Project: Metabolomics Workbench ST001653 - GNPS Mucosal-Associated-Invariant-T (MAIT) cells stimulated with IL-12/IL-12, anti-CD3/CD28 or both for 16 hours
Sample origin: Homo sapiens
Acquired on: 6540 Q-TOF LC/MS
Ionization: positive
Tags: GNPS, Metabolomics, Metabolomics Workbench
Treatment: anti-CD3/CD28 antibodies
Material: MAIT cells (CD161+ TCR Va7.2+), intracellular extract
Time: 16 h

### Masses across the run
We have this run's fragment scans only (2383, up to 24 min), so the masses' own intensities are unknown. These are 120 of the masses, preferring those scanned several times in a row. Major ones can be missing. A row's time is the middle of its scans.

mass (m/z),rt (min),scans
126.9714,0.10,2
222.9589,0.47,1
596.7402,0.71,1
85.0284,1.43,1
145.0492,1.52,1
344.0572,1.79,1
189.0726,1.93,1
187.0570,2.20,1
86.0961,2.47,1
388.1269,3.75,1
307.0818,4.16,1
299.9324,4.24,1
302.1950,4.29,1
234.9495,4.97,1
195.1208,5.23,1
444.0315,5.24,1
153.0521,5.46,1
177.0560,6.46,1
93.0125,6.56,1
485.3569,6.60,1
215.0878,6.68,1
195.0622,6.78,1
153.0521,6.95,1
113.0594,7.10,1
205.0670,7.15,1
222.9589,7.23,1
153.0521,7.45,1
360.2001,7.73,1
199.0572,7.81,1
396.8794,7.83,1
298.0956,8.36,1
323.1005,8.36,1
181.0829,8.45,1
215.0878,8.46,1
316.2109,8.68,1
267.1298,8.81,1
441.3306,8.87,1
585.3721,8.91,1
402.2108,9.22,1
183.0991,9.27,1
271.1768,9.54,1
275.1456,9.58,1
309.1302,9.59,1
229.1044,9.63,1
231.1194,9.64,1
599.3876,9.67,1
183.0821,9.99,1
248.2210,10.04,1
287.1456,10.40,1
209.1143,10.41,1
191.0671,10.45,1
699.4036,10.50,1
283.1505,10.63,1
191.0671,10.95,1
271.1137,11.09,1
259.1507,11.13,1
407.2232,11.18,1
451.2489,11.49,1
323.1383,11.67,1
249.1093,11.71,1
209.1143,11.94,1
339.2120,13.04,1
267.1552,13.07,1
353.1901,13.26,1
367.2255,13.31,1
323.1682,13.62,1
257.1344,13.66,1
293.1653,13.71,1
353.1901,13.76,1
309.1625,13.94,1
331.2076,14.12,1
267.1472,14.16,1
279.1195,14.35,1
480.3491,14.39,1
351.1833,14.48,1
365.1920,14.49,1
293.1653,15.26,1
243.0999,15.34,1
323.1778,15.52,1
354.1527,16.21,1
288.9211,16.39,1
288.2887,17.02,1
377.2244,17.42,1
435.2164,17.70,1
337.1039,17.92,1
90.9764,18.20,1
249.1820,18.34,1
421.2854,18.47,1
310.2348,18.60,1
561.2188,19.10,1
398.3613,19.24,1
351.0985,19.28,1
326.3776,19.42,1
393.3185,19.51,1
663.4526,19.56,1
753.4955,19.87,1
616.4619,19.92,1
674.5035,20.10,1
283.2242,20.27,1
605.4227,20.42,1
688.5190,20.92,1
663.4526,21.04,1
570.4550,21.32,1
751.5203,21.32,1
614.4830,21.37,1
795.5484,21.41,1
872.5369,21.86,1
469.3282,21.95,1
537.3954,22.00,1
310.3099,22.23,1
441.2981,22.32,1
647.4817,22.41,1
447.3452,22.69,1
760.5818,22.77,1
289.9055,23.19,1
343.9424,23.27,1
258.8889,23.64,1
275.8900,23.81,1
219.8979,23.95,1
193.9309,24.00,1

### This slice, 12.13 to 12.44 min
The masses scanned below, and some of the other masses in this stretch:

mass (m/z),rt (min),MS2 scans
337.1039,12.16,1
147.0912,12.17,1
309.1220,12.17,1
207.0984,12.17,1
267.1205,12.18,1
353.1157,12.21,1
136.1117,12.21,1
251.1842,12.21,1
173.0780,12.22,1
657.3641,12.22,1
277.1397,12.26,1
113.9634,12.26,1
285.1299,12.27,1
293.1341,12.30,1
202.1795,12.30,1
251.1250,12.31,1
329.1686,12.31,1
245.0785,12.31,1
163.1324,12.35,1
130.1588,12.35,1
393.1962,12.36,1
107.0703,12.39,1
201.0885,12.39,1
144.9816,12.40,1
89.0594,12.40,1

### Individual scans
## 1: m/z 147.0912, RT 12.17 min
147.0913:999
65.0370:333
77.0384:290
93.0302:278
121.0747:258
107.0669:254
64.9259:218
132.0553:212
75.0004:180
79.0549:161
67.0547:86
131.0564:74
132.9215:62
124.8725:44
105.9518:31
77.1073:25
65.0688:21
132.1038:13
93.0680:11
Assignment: Ion formula probably C9H11N2+.

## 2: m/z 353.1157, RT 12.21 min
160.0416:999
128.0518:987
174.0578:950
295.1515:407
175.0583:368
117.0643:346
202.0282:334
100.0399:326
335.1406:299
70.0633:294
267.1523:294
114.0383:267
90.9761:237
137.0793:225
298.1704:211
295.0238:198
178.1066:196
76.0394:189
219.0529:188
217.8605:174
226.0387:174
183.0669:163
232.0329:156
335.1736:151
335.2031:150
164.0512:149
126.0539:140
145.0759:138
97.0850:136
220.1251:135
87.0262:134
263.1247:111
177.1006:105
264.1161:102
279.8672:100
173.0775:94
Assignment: C16H21N2O5S+; most likely C16H20N2O5S as [M+H]+. No structure assigned.

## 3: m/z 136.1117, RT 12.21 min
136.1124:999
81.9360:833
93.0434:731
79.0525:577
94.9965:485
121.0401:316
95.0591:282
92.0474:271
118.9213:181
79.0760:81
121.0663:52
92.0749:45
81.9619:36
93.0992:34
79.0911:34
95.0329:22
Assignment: Ion formula C9H14N+; adduct and structure open. This scan alone may not settle the call. Much of the strong signal is not assigned to this ion.

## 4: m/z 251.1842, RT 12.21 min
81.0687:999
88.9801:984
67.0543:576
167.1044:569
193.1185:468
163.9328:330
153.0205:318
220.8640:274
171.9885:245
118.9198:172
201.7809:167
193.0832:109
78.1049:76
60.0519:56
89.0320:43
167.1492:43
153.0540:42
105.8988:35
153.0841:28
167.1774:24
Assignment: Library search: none. Formula: undetermined.

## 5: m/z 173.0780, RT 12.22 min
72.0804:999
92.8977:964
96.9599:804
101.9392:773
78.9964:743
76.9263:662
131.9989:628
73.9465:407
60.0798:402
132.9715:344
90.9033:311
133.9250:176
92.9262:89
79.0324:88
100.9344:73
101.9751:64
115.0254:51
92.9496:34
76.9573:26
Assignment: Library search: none. Formula: undetermined.

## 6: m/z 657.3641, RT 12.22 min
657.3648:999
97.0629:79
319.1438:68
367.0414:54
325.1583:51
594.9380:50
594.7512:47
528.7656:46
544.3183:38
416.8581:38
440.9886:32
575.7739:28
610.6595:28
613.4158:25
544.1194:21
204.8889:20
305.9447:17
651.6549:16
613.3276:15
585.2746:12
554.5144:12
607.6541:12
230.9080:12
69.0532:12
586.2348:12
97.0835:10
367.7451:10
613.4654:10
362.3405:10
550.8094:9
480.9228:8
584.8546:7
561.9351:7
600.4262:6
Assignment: Ion formula probably C28H58NaO15+. This ion alone may not settle the call.

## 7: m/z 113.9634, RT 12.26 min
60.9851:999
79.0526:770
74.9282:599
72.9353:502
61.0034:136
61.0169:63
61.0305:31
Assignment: Likely inorganic or metal-containing ion.

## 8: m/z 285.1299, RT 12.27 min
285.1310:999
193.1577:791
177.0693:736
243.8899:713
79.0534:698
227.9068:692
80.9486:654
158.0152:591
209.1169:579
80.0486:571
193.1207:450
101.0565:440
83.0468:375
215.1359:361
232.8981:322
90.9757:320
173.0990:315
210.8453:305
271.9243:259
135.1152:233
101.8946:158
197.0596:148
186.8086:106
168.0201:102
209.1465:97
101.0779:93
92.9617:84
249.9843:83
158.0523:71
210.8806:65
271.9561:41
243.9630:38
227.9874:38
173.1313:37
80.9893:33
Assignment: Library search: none. Formula: undetermined.

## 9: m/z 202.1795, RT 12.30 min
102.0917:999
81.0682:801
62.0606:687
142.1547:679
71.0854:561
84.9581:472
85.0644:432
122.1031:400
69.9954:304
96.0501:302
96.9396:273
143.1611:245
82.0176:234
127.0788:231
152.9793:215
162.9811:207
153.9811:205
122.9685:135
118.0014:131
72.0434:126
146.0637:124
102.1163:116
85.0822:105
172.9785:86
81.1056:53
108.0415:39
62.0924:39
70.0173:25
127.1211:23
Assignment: [M+H]+ of C11H23NO2; a weak lead is 4-Hydroxy-1-(2-hydroxyethyl)-2,2,6,6-tetramethylpiperidine, CC1(C)CC(O)CC(C)(C)N1CCO or something close to it. Much of the strong signal is not assigned to this ion.

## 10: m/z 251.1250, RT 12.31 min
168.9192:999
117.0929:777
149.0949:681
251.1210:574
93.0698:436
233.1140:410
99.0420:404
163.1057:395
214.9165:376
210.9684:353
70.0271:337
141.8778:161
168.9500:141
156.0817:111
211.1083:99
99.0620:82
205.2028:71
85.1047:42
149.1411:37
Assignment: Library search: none. Formula: undetermined. Precursor loses H2O to 233.1140.

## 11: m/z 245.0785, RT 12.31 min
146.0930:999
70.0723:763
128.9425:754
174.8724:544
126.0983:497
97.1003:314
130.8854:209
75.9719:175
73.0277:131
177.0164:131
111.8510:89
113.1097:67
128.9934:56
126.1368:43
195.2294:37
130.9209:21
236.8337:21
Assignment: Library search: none. Formula: undetermined. Precursor loses C5H8 to 177.0164.

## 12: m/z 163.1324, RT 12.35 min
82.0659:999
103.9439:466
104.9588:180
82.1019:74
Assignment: Ion formula probably C8H19O3+. Much of the strong signal is not assigned to this ion.

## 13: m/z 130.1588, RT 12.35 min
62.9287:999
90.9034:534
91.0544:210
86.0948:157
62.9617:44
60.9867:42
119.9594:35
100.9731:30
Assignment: Ion formula probably C8H20N+. Much of the strong signal is not assigned to this ion.

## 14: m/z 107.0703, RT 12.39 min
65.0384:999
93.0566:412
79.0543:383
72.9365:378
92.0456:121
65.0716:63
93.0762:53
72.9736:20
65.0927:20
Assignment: Ion formula probably C4H11O3+. This scan alone may not settle the call. Much of the strong signal is not assigned to this ion.

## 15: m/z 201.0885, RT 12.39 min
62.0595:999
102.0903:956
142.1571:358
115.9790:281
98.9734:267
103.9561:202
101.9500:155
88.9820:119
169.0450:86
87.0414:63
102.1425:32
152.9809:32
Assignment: Ion formula probably C8H18KO3+. This ion alone may not settle the call. Much of the strong signal is not assigned to this ion.

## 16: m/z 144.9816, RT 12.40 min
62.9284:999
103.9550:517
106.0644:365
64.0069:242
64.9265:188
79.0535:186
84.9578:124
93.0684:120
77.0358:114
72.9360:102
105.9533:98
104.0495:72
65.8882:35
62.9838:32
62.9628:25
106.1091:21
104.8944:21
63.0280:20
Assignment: Likely inorganic or metal-containing ion.

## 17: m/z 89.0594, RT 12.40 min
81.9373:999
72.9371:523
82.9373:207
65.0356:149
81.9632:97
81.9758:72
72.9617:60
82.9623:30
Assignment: Ion formula probably C4H9O2+. This ion alone may not settle the call. Much of the strong signal is not assigned to this ion.

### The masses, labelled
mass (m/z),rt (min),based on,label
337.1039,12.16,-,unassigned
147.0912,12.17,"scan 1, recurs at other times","tentatively C9H11N2+ (perhaps background, or a peak's tail)"
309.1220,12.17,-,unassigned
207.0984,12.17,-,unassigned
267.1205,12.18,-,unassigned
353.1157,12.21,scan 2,probably C16H20N2O5S [M+H]+
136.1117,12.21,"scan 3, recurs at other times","probably C9H14N+ (the spectrum may be mixed) (perhaps background, or a peak's tail)"
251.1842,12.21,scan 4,unassigned
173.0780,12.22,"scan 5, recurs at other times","unassigned (perhaps background, or a peak's tail)"
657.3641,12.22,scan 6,tentatively C28H58NaO15+
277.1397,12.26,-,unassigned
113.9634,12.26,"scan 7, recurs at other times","probably an inorganic or metal-containing ion (perhaps background, or a peak's tail)"
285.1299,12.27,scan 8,unassigned
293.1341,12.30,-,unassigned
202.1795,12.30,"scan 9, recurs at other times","tentatively 4-Hydroxy-1-(2-hydroxyethyl)-2,2,6,6-tetramethylpiperidine or an isomer, C11H23NO2 [M+H]+ (the spectrum may be mixed), usually a lab contaminant (perhaps background, or a peak's tail)"
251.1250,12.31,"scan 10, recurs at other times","unassigned (perhaps background, or a peak's tail)"
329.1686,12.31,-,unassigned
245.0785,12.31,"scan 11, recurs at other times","unassigned (perhaps background, or a peak's tail)"
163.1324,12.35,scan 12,tentatively C8H19O3+ (the spectrum may be mixed)
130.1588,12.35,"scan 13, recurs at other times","tentatively C8H20N+ (the spectrum may be mixed) (perhaps background, or a peak's tail)"
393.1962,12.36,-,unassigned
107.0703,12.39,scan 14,tentatively C4H11O3+ (the spectrum may be mixed)
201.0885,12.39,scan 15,tentatively C8H18KO3+ (the spectrum may be mixed)
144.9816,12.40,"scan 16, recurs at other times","probably an inorganic or metal-containing ion (perhaps background, or a peak's tail)"
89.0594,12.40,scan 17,tentatively C4H9O2+ (the spectrum may be mixed)